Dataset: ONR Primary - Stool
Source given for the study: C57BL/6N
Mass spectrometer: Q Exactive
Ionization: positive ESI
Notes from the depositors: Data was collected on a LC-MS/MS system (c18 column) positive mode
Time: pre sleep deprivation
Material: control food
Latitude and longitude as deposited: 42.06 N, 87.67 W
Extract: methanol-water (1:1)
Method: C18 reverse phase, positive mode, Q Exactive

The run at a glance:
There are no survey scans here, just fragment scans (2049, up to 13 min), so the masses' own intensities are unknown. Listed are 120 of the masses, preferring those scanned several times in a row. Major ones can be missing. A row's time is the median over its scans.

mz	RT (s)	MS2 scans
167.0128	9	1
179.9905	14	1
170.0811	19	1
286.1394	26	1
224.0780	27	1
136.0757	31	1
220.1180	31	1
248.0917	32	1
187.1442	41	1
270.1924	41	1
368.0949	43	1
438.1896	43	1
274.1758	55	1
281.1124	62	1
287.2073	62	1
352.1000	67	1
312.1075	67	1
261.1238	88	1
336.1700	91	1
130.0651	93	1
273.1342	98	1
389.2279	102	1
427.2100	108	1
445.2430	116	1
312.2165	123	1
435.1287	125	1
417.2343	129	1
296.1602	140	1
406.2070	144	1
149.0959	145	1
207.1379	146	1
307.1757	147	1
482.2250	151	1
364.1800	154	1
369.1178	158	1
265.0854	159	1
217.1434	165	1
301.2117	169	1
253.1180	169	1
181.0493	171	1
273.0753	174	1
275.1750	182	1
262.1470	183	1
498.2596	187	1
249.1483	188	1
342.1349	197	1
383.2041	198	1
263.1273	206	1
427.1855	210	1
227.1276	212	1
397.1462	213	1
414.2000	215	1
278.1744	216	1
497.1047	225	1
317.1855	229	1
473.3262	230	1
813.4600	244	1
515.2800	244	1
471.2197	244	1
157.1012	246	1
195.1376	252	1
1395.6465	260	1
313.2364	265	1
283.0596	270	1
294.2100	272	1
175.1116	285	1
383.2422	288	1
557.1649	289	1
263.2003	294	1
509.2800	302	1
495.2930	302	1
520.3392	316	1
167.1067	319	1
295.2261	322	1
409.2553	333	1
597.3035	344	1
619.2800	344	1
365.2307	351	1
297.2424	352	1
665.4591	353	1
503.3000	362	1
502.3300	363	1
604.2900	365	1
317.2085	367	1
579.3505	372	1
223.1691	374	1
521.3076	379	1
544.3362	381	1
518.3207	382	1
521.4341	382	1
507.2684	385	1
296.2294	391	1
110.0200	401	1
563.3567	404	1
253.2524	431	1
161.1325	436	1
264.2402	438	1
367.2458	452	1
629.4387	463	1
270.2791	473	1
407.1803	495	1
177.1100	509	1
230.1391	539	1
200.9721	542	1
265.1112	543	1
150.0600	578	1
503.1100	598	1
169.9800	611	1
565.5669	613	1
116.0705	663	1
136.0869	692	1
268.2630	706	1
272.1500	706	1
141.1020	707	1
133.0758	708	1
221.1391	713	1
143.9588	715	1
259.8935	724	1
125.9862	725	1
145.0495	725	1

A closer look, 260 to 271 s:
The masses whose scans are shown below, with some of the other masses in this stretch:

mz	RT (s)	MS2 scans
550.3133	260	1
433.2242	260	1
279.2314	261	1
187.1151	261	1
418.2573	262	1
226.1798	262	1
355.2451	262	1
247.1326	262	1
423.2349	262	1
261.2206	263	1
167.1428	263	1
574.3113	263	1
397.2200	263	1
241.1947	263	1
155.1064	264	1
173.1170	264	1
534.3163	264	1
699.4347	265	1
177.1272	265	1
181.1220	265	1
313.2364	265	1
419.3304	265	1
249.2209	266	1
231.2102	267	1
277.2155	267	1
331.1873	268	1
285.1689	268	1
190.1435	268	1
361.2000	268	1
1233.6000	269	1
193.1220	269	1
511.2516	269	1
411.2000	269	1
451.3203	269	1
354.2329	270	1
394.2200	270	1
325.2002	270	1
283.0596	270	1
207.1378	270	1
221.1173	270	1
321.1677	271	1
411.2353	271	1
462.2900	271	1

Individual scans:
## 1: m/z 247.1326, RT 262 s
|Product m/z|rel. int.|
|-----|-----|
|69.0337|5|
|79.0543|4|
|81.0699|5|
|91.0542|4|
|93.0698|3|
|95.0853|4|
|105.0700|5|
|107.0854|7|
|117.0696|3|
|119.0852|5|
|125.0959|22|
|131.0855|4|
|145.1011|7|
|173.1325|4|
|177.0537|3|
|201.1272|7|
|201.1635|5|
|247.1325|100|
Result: Ion formula C15H19O3+; adduct and structure open. Estimated probability 1.00.
Fragment ions:
- 247.1325 = C15H19O3+ (precursor)
- 201.1272 = C14H17O+ (loss of CH2O2)
- 177.0537 = C10H9O3+ (loss of C5H10)
- 173.1325 = C13H17+ (loss of C2H2O3)
- 145.1011 = C11H13+ (loss of C4H6O3)
- 131.0855 = C10H11+ (loss of C5H8O3)
- 125.0959 = C8H13O+ (loss of C7H6O2)
- 119.0852 = C9H11+ (loss of C6H8O3)
- 117.0696 = C9H9+ (loss of C6H10O3)
- 107.0854 = C8H11+ (loss of C7H8O3)
- 105.0700 = C8H9+ (loss of C7H10O3)
- 95.0853 = C7H11+ (loss of C8H8O3)
- 93.0698 = C7H9+ (loss of C8H10O3)
- 91.0542 = C7H7+ (loss of C8H12O3)
- 81.0699 = C6H9+ (loss of C9H10O3)
- 79.0543 = C6H7+ (loss of C9H12O3)
- 69.0337 = C4H5O+ (loss of C11H14O2)

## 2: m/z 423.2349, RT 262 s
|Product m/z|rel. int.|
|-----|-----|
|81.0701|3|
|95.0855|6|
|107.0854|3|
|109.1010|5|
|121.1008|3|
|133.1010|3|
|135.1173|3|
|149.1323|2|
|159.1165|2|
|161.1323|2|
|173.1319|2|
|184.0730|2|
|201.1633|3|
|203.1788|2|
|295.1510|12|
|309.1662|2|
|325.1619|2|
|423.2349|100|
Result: Best ion formula, uncertain: C21H36NaO7+. Estimated probability 0.50.
Fragment ions:
- 423.2349 = C21H36NaO7+ (precursor)
- 325.1619 = C15H26NaO6+ (loss of C6H10O)
- 309.1662 = C15H26NaO5+ (loss of C6H10O2)
- 295.1510 = C14H24NaO5+ (loss of C7H12O2)
- 203.1788 = C15H23+
- 201.1633 = C15H21+
- 173.1319 = C13H17+
- 161.1323 = C12H17+
- 159.1165 = C12H15+
- 149.1323 = C11H17+
- 135.1173 = C10H15+
- 133.1010 = C10H13+
- 121.1008 = C9H13+
- 109.1010 = C8H13+
- 107.0854 = C8H11+
- 95.0855 = C7H11+
- 81.0701 = C6H9+

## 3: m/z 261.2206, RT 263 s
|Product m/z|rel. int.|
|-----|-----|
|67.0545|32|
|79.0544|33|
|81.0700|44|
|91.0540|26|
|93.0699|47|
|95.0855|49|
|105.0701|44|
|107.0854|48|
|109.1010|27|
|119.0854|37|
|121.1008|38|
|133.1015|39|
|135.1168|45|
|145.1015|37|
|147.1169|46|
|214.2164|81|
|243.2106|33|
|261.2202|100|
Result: Precursor loses H2O to 243.2106. Small ions: 147.1169 C11H15+, 145.1015 C11H13+, 135.1168 C10H15+, 133.1015 C10H13+, 121.1008 C9H13+, 119.0854 C9H11+, 109.1010 C8H13+, 107.0854 C8H11+, 105.0701 C8H9+, 95.0855 C7H11+, 93.0699 C7H9+, 91.0540 C7H7+, 81.0700 C6H9+, 79.0544 C6H7+, 67.0545 C5H7+. Commonly read as 91.0540 (benzyl or tropylium), though other structures fit. No formula scored well. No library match.

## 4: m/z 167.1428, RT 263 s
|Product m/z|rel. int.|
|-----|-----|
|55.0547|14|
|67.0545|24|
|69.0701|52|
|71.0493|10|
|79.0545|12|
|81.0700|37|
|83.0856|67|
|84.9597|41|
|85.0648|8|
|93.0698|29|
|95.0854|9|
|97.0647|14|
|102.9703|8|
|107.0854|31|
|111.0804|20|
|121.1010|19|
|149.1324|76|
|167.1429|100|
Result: Ion formula C11H19O+; adduct and structure open. Estimated probability 1.00.
Fragment ions:
- 167.1429 = C11H19O+ (precursor)
- 149.1324 = C11H17+ (loss of H2O)
- 121.1010 = C9H13+ (loss of C2H6O)
- 111.0804 = C7H11O+ (loss of C4H8)
- 107.0854 = C8H11+ (loss of C3H8O)
- 97.0647 = C6H9O+ (loss of C5H10)
- 95.0854 = C7H11+ (loss of C4H8O)
- 93.0698 = C7H9+ (loss of C4H10O)
- 85.0648 = C5H9O+ (loss of C6H10)
- 83.0856 = C6H11+ (loss of C5H8O)
- 81.0700 = C6H9+ (loss of C5H10O)
- 79.0545 = C6H7+ (loss of C5H12O)
- 71.0493 = C4H7O+ (loss of C7H12)
- 69.0701 = C5H9+ (loss of C6H10O)
- 67.0545 = C5H7+ (loss of C6H12O)
- 55.0547 = C4H7+ (loss of C7H12O)

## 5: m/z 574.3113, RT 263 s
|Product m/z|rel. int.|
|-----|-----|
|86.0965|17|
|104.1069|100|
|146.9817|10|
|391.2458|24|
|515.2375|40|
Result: Tentatively the lipid LPC 18:2;O2 (C26H50NO9P, [M+Na]+). Estimated probability 0.79.
Fragment ions:
- 515.2375 = C23H41NaO9P+ (loss of C3H9N)
- 391.2458 = C21H36NaO5+ (loss of C5H14NO4P)
- 146.9817 = C2H5NaO4P+
- 104.1069 = C5H14NO+
- 86.0965 = C5H12N+

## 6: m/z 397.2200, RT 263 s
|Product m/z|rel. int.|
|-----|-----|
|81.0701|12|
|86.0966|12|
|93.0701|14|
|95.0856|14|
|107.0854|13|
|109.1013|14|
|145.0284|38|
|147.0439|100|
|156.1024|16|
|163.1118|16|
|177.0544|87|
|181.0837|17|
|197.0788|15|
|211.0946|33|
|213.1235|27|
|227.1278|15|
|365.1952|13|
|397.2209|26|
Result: Precursor loses CH4O to 365.1952. Small ions: 163.1118 C11H15O+, 156.1024 C8H14NO2+, 109.1013 C8H13+, 107.0854 C8H11+, 95.0856 C7H11+, 93.0701 C7H9+, 86.0966 C5H12N+, 81.0701 C6H9+. No formula scored well. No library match.

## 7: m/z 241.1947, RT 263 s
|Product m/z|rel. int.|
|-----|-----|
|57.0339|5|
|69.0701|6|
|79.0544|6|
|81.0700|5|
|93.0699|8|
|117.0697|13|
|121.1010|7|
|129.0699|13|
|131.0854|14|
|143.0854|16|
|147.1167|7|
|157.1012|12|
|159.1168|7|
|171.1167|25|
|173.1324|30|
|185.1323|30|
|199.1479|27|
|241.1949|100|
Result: Ion formula C18H25+; adduct and structure open. Estimated probability 0.99.
Fragment ions:
- 241.1949 = C18H25+ (precursor)
- 199.1479 = C15H19+ (loss of C3H6)
- 185.1323 = C14H17+ (loss of C4H8)
- 173.1324 = C13H17+ (loss of C5H8)
- 171.1167 = C13H15+ (loss of C5H10)
- 159.1168 = C12H15+ (loss of C6H10)
- 157.1012 = C12H13+ (loss of C6H12)
- 147.1167 = C11H15+ (loss of C7H10)
- 143.0854 = C11H11+ (loss of C7H14)
- 131.0854 = C10H11+ (loss of C8H14)
- 129.0699 = C10H9+ (loss of C8H16)
- 121.1010 = C9H13+ (loss of C9H12)
- 117.0697 = C9H9+ (loss of C9H16)
- 93.0699 = C7H9+ (loss of C11H16)
- 81.0700 = C6H9+ (loss of C12H16)
- 79.0544 = C6H7+ (loss of C12H18)
- 69.0701 = C5H9+ (loss of C13H16)

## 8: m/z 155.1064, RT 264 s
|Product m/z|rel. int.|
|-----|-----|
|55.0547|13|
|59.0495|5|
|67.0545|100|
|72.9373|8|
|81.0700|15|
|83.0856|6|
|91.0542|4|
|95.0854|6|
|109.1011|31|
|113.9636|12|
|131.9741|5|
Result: Ion formula C9H15O2+; adduct and structure open. Estimated probability 1.00.
Fragment ions:
- 109.1011 = C8H13+ (loss of CH2O2)
- 95.0854 = C7H11+ (loss of C2H4O2)
- 91.0542 = C7H7+
- 83.0856 = C6H11+ (loss of C3H4O2)
- 81.0700 = C6H9+ (loss of C3H6O2)
- 67.0545 = C5H7+ (loss of C4H8O2)
- 59.0495 = C3H7O+ (loss of C6H8O)
- 55.0547 = C4H7+ (loss of C5H8O2)

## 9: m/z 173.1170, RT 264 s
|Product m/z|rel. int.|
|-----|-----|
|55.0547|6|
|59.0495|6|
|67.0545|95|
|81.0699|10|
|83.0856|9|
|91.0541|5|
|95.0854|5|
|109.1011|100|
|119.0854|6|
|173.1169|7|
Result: Ion formula C9H17O3+; adduct and structure open. Estimated probability 1.00.
Fragment ions:
- 173.1169 = C9H17O3+ (precursor)
- 119.0854 = C9H11+ (loss of 3 H2O)
- 109.1011 = C8H13+ (loss of CH2O2 + H2O)
- 95.0854 = C7H11+ (loss of C2H6O3)
- 91.0541 = C7H7+
- 83.0856 = C6H11+ (loss of C3H6O3)
- 81.0699 = C6H9+ (loss of C3H8O3)
- 67.0545 = C5H7+ (loss of C4H10O3)
- 59.0495 = C3H7O+ (loss of C6H10O2)
- 55.0547 = C4H7+ (loss of C5H10O3)

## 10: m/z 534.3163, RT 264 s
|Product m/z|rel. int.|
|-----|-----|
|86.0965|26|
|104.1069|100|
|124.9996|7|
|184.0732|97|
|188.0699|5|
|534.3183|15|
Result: Probably PC 18:2, C26H48NO8P, as [M+H]+. Estimated probability 0.88.
Fragment ions:
- 534.3183 = C26H49NO8P+ (precursor)
- 188.0699 = C11H10NO2+
- 184.0732 = C5H15NO4P+
- 124.9996 = C2H6O4P+
- 104.1069 = C5H14NO+
- 86.0965 = C5H12N+

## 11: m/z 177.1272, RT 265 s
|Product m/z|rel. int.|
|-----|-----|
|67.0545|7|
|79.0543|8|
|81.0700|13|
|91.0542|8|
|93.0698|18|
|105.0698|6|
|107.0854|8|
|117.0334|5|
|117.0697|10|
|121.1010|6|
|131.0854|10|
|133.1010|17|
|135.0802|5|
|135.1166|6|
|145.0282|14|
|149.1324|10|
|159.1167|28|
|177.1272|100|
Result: Ion formula C12H17O+; adduct and structure open. Estimated probability 1.00.
Fragment ions:
- 177.1272 = C12H17O+ (precursor)
- 159.1167 = C12H15+ (loss of H2O)
- 149.1324 = C11H17+ (loss of CO)
- 135.1166 = C10H15+ (loss of C2H2O)
- 135.0802 = C9H11O+ (loss of C3H6)
- 133.1010 = C10H13+ (loss of C2H4O)
- 131.0854 = C10H11+ (loss of C2H6O)
- 121.1010 = C9H13+ (loss of C3H4O)
- 117.0697 = C9H9+ (loss of C3H8O)
- 107.0854 = C8H11+ (loss of C4H6O)
- 105.0698 = C8H9+ (loss of C4H8O)
- 93.0698 = C7H9+ (loss of C5H8O)
- 91.0542 = C7H7+ (loss of C5H10O)
- 81.0700 = C6H9+ (loss of C6H8O)
- 79.0543 = C6H7+ (loss of C6H10O)
- 67.0545 = C5H7+ (loss of C7H10O)

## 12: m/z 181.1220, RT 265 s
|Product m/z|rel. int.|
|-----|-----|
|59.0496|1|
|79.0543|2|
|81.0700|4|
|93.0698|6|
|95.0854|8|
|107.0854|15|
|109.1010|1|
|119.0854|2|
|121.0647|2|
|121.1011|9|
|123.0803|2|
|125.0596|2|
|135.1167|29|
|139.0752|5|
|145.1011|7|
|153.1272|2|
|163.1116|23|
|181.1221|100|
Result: Level 2: Dihydroactinidiolide | C11H16O2 | [M+H]+ | C1CC(C)(C)C2=CC(=O)OC2(C)C1.
Fragment ions:
- 181.1221 = C11H17O2+ (precursor)
- 163.1116 = C11H15O+ (loss of H2O)
- 153.1272 = C10H17O+ (loss of CO)
- 145.1011 = C11H13+ (loss of 2 H2O)
- 139.0752 = C8H11O2+ (loss of C3H6)
- 135.1167 = C10H15+ (loss of CH2O2)
- 125.0596 = C7H9O2+ (loss of C4H8)
- 123.0803 = C8H11O+ (loss of C3H6O)
- 121.1011 = C9H13+ (loss of C2H4O2)
- 121.0647 = C8H9O+ (loss of C3H8O)
- 119.0854 = C9H11+ (loss of C2H6O2)
- 109.1010 = C8H13+ (loss of C3H4O2)
- 107.0854 = C8H11+ (loss of C3H6O2)
- 95.0854 = C7H11+ (loss of C4H6O2)
- 93.0698 = C7H9+ (loss of C4H8O2)
- 81.0700 = C6H9+ (loss of C5H8O2)
- 79.0543 = C6H7+ (loss of C5H10O2)
- 59.0496 = C3H7O+ (loss of C8H10O)

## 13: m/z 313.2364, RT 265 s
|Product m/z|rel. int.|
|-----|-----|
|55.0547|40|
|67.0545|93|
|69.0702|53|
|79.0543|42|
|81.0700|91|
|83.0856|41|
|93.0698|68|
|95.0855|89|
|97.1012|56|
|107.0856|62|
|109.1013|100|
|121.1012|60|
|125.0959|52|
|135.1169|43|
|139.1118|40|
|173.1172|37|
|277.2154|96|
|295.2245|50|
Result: Ion formula C18H33O4+; adduct and structure open. Estimated probability 1.00.
Fragment ions:
- 277.2154 = C18H29O2+ (loss of 2 H2O)
- 173.1172 = C9H17O3+ (loss of C9H16O)
- 139.1118 = C9H15O+ (loss of C9H18O3)
- 135.1169 = C10H15+ (loss of C8H18O4)
- 125.0959 = C8H13O+ (loss of C10H20O3)
- 121.1012 = C9H13+ (loss of C9H20O4)
- 109.1013 = C8H13+
- 107.0856 = C8H11+
- 97.1012 = C7H13+
- 95.0855 = C7H11+
- 93.0698 = C7H9+
- 83.0856 = C6H11+
- 81.0700 = C6H9+
- 79.0543 = C6H7+
- 69.0702 = C5H9+
- 67.0545 = C5H7+
- 55.0547 = C4H7+

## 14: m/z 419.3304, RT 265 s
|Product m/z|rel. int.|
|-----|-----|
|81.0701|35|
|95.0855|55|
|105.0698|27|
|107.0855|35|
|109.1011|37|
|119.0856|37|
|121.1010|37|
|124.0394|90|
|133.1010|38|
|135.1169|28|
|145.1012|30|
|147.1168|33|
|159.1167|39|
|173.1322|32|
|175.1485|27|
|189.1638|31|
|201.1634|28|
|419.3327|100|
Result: Best ion formula, uncertain: C30H43O+. This scan alone may not settle the call. Estimated probability 0.75.
Fragment ions:
- 419.3327 = C30H43O+ (precursor)
- 201.1634 = C15H21+
- 189.1638 = C14H21+
- 175.1485 = C13H19+
- 173.1322 = C13H17+
- 159.1167 = C12H15+
- 147.1168 = C11H15+
- 145.1012 = C11H13+
- 135.1169 = C10H15+
- 133.1010 = C10H13+
- 121.1010 = C9H13+
- 119.0856 = C9H11+
- 109.1011 = C8H13+
- 107.0855 = C8H11+
- 105.0698 = C8H9+
- 95.0855 = C7H11+
- 81.0701 = C6H9+

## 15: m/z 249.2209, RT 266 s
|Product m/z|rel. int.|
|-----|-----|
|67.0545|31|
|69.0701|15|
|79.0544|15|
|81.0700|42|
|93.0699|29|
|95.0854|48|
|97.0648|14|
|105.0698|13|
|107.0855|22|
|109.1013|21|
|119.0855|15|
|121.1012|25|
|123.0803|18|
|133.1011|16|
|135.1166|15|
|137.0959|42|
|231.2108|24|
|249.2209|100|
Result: Ion formula C17H29O+; adduct and structure open. Estimated probability 1.00.
Fragment ions:
- 249.2209 = C17H29O+ (precursor)
- 231.2108 = C17H27+ (loss of H2O)
- 137.0959 = C9H13O+ (loss of C8H16)
- 135.1166 = C10H15+ (loss of C7H14O)
- 133.1011 = C10H13+ (loss of C7H16O)
- 123.0803 = C8H11O+ (loss of C9H18)
- 121.1012 = C9H13+ (loss of C8H16O)
- 119.0855 = C9H11+ (loss of C8H18O)
- 109.1013 = C8H13+ (loss of C9H16O)
- 107.0855 = C8H11+ (loss of C9H18O)
- 105.0698 = C8H9+ (loss of C9H20O)
- 97.0648 = C6H9O+ (loss of C11H20)
- 95.0854 = C7H11+ (loss of C10H18O)
- 93.0699 = C7H9+ (loss of C10H20O)
- 81.0700 = C6H9+ (loss of C11H20O)
- 79.0544 = C6H7+ (loss of C11H22O)
- 69.0701 = C5H9+ (loss of C12H20O)
- 67.0545 = C5H7+ (loss of C12H22O)

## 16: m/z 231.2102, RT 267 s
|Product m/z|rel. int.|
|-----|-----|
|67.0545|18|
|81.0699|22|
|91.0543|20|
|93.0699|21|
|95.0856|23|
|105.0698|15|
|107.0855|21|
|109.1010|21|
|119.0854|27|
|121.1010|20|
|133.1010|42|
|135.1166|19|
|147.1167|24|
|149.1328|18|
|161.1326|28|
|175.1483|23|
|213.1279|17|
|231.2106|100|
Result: Ion formula C17H27+; adduct and structure open. Estimated probability 1.00.
Fragment ions:
- 231.2106 = C17H27+ (precursor)
- 175.1483 = C13H19+ (loss of C4H8)
- 161.1326 = C12H17+ (loss of C5H10)
- 149.1328 = C11H17+ (loss of C6H10)
- 147.1167 = C11H15+ (loss of C6H12)
- 135.1166 = C10H15+ (loss of C7H12)
- 133.1010 = C10H13+ (loss of C7H14)
- 121.1010 = C9H13+ (loss of C8H14)
- 119.0854 = C9H11+ (loss of C8H16)
- 109.1010 = C8H13+ (loss of C9H14)
- 107.0855 = C8H11+ (loss of C9H16)
- 105.0698 = C8H9+ (loss of C9H18)
- 95.0856 = C7H11+ (loss of C10H16)
- 93.0699 = C7H9+ (loss of C10H18)
- 91.0543 = C7H7+ (loss of C10H20)
- 81.0699 = C6H9+ (loss of C11H18)
- 67.0545 = C5H7+ (loss of C12H20)

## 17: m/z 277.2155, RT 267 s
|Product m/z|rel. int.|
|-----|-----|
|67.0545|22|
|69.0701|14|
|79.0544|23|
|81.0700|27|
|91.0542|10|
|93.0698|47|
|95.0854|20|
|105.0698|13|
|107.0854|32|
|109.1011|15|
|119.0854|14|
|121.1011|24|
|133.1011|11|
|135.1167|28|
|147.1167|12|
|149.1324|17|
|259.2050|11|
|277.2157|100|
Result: Ion formula C18H29O2+; adduct and structure open. Estimated probability 1.00.
Fragment ions:
- 277.2157 = C18H29O2+ (precursor)
- 259.2050 = C18H27O+ (loss of H2O)
- 149.1324 = C11H17+ (loss of C7H12O2)
- 147.1167 = C11H15+ (loss of C7H14O2)
- 135.1167 = C10H15+ (loss of C8H14O2)
- 133.1011 = C10H13+ (loss of C8H16O2)
- 121.1011 = C9H13+ (loss of C9H16O2)
- 119.0854 = C9H11+ (loss of C9H18O2)
- 109.1011 = C8H13+ (loss of C10H16O2)
- 107.0854 = C8H11+ (loss of C10H18O2)
- 105.0698 = C8H9+ (loss of C10H20O2)
- 95.0854 = C7H11+ (loss of C11H18O2)
- 93.0698 = C7H9+ (loss of C11H20O2)
- 91.0542 = C7H7+ (loss of C11H22O2)
- 81.0700 = C6H9+ (loss of C12H20O2)
- 79.0544 = C6H7+ (loss of C12H22O2)
- 69.0701 = C5H9+
- 67.0545 = C5H7+

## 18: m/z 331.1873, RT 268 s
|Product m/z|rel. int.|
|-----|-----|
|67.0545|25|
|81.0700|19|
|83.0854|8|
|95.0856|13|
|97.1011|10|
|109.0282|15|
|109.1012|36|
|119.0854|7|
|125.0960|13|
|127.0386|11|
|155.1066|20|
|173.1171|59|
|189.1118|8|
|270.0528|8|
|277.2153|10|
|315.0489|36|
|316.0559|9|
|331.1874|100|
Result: Best ion formula, uncertain: C18H28NaO4+. Another ion of the same compound would help confirm this. Estimated probability 0.64.
Fragment ions:
- 331.1874 = C18H28NaO4+ (precursor)
- 189.1118 = C9H17O4+ (loss of C9H11Na)
- 173.1171 = C9H17O3+ (loss of C9H11NaO)
- 155.1066 = C9H15O2+ (loss of C9H13NaO2)
- 127.0386 = C6H7O3+
- 125.0960 = C8H13O+
- 119.0854 = C9H11+
- 109.1012 = C8H13+
- 109.0282 = C6H5O2+
- 97.1011 = C7H13+
- 95.0856 = C7H11+
- 83.0854 = C6H11+
- 81.0700 = C6H9+
- 67.0545 = C5H7+

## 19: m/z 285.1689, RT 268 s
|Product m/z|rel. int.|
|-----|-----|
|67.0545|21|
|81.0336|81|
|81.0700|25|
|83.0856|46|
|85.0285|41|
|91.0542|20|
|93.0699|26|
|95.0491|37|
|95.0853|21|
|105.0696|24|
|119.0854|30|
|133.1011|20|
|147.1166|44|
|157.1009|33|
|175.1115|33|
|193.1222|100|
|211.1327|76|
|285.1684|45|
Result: C15H25O5+; most likely C15H24O5 as [M+H]+. No structure assigned. Estimated probability 0.73.
Fragment ions:
- 285.1684 = C15H25O5+ (precursor)
- 211.1327 = C12H19O3+ (loss of C3H6O2)
- 193.1222 = C12H17O2+ (loss of C3H8O3)
- 175.1115 = C12H15O+
- 157.1009 = C12H13+
- 147.1166 = C11H15+ (loss of C4H10O5)
- 133.1011 = C10H13+ (loss of C5H12O5)
- 119.0854 = C9H11+ (loss of C6H14O5)
- 105.0696 = C8H9+ (loss of C7H16O5)
- 95.0853 = C7H11+ (loss of C8H14O5)
- 95.0491 = C6H7O+ (loss of C9H18O4)
- 93.0699 = C7H9+ (loss of C8H16O5)
- 91.0542 = C7H7+ (loss of C8H18O5)
- 85.0285 = C4H5O2+
- 83.0856 = C6H11+
- 81.0700 = C6H9+
- 81.0336 = C5H5O+
- 67.0545 = C5H7+
Structure candidates for C15H24O5 [M+H]+, most likely first:
- O=C(CCCCCCCc1ccco1)OCC(O)CO (in silico) 0.11
- CCC=CCC1C(=O)CCC1CC(=O)OCC(O)CO 0.10
- none of these 0.79

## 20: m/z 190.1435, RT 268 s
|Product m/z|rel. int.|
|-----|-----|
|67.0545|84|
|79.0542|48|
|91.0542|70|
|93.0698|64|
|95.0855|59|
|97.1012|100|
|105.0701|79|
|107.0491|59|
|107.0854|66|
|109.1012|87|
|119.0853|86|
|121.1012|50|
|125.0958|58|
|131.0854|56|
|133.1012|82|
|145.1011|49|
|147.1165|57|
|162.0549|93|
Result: C9H20NO3+; most likely C9H16O3 as [M+NH4]+. No structure assigned. Estimated probability 0.92.
Fragment ions:
- 125.0958 = C8H13O+
- 119.0853 = C9H11+
- 109.1012 = C8H13+
- 107.0854 = C8H11+
- 105.0701 = C8H9+
- 97.1012 = C7H13+ (loss of C2H7NO3)
- 95.0855 = C7H11+
- 93.0698 = C7H9+
- 91.0542 = C7H7+
- 79.0542 = C6H7+
- 67.0545 = C5H7+

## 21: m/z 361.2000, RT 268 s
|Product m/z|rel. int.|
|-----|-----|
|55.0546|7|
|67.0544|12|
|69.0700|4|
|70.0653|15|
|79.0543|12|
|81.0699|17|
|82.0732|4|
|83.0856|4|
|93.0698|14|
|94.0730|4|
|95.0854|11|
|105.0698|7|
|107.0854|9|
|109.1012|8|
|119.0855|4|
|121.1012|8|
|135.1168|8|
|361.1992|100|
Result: Small ions: 135.1168 C10H15+, 121.1012 C9H13+, 119.0855 C9H11+, 109.1012 C8H13+, 107.0854 C8H11+, 105.0698 C8H9+, 95.0854 C7H11+, 93.0698 C7H9+, 83.0856 C6H11+, 81.0699 C6H9+, 79.0543 C6H7+, 70.0653 C4H8N+, 69.0700 C5H9+, 67.0544 C5H7+, 55.0546 C4H7+. Commonly read as 70.0653 (proline immonium), though other structures fit. No formula scored well. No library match.

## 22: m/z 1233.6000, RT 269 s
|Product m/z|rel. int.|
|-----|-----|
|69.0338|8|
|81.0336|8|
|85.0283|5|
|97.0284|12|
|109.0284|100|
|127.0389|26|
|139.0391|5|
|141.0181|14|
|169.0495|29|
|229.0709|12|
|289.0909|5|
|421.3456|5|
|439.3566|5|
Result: Small ions: 127.0389 C6H7O3+, 109.0284 C6H5O2+, 97.0284 C5H5O2+, 81.0336 C5H5O+, 69.0338 C4H5O+. No formula scored well. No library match.

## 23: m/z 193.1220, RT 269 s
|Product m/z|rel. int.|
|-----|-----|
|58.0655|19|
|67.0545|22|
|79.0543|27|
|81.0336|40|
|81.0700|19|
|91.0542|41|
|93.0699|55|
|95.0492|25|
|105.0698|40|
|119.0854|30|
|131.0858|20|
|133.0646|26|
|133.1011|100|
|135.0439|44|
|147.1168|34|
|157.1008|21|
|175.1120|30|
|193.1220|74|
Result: Ion formula C12H17O2+; adduct and structure open. Estimated probability 1.00.
Fragment ions:
- 193.1220 = C12H17O2+ (precursor)
- 175.1120 = C12H15O+ (loss of H2O)
- 157.1008 = C12H13+ (loss of 2 H2O)
- 147.1168 = C11H15+ (loss of CH2O2)
- 135.0439 = C8H7O2+ (loss of C4H10)
- 133.1011 = C10H13+ (loss of C2H4O2)
- 133.0646 = C9H9O+ (loss of C3H8O)
- 131.0858 = C10H11+ (loss of C2H6O2)
- 119.0854 = C9H11+ (loss of C3H6O2)
- 105.0698 = C8H9+ (loss of C4H8O2)
- 95.0492 = C6H7O+ (loss of C6H10O)
- 93.0699 = C7H9+ (loss of C5H8O2)
- 91.0542 = C7H7+ (loss of C5H10O2)
- 81.0700 = C6H9+ (loss of C6H8O2)
- 81.0336 = C5H5O+ (loss of C7H12O)
- 79.0543 = C6H7+ (loss of C6H10O2)
- 67.0545 = C5H7+ (loss of C7H10O2)

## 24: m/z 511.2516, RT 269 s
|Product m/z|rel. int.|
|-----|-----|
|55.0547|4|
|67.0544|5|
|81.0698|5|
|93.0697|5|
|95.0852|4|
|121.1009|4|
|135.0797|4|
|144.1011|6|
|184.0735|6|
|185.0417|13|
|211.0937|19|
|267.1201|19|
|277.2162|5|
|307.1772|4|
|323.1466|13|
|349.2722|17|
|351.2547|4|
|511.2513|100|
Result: Small ions: 121.1009 C9H13+, 95.0852 C7H11+, 93.0697 C7H9+, 81.0698 C6H9+, 67.0544 C5H7+, 55.0547 C4H7+. No formula scored well. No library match.

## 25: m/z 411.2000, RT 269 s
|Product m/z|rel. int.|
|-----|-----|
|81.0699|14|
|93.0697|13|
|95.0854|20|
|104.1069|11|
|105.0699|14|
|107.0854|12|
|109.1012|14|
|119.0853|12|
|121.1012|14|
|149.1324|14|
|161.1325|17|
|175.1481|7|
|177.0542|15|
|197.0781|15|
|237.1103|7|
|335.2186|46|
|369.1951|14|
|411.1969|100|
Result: Best ion formula, uncertain: C19H32NaO8+. This scan alone may not settle the call. Estimated probability 0.76.
Fragment ions:
- 411.1969 = C19H32NaO8+ (precursor)
- 237.1103 = C11H18NaO4+ (loss of C8H14O4)
- 197.0781 = C8H14NaO4+
- 177.0542 = C10H9O3+
- 175.1481 = C13H19+
- 161.1325 = C12H17+
- 149.1324 = C11H17+
- 121.1012 = C9H13+
- 119.0853 = C9H11+
- 109.1012 = C8H13+
- 107.0854 = C8H11+
- 105.0699 = C8H9+
- 95.0854 = C7H11+
- 93.0697 = C7H9+
- 81.0699 = C6H9+
Structure candidates for C19H32O8 [M+Na]+, most likely first:
- 5a,6a-Epoxy-7E-megastigmene-3a,9e-diol 3-glucoside, CC(O)C=CC12OC1(C)CC(OC1OC(CO)C(O)C(O)C1O)CC2(C)C 0.14
- none of these 0.86

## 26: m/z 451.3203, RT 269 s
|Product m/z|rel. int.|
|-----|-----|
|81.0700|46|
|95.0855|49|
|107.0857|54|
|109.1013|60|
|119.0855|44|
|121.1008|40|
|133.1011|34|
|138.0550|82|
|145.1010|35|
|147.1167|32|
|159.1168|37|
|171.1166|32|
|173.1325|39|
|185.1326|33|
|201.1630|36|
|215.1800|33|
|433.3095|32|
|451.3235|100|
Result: Precursor loses H2O to 433.3095. Small ions: 173.1325 C13H17+, 171.1166 C13H15+, 159.1168 C12H15+, 147.1167 C11H15+, 145.1010 C11H13+, 138.0550 C7H8NO2+, 133.1011 C10H13+, 121.1008 C9H13+, 119.0855 C9H11+, 109.1013 C8H13+, 107.0857 C8H11+, 95.0855 C7H11+, 81.0700 C6H9+. No formula scored well. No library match.

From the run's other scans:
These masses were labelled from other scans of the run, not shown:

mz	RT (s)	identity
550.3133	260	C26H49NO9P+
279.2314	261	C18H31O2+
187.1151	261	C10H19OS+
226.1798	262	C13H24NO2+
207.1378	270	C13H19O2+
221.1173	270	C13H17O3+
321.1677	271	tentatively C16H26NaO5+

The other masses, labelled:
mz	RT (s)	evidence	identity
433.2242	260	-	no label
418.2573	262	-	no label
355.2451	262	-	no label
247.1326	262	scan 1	C15H19O3+
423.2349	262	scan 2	tentatively C21H36NaO7+
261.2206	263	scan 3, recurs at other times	no label (perhaps background, or a peak's tail)
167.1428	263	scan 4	C11H19O+
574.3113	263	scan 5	tentatively LPC 18:2;O2, C26H50NO9P [M+Na]+
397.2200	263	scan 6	no label
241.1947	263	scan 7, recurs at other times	C18H25+ (perhaps background, or a peak's tail)
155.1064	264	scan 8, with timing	probably [M+H-H2O]+ of the molecule that gives 190.1435 (C9H16O3)
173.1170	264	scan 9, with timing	probably [M+H]+ of the molecule that gives 190.1435 (C9H16O3)
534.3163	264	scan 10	likely PC 18:2, C26H48NO8P [M+H]+
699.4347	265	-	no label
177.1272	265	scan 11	C12H17O+
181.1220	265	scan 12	putatively Dihydroactinidiolide, C11H16O2 [M+H]+
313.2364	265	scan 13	C18H33O4+
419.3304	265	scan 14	tentatively C30H43O+
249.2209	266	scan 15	C17H29O+
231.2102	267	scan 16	C17H27+
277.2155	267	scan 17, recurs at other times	C18H29O2+ (perhaps background, or a peak's tail)
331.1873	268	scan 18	tentatively C18H28NaO4+
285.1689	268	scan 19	probably C15H24O5 [M+H]+
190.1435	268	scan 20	probably C9H16O3 [M+NH4]+
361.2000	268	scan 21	no label
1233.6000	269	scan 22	no label
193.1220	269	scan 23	C12H17O2+
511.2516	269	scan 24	no label
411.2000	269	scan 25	tentatively C19H32NaO8+
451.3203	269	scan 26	no label
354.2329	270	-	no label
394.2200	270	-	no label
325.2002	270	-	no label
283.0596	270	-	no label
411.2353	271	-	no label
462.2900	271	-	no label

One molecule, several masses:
- At 268 s, 3 masses probably come from one molecule, C9H16O3: 190.1435 [M+NH4]+, 173.1170 [M+H]+ and 155.1064 [M+H-H2O]+.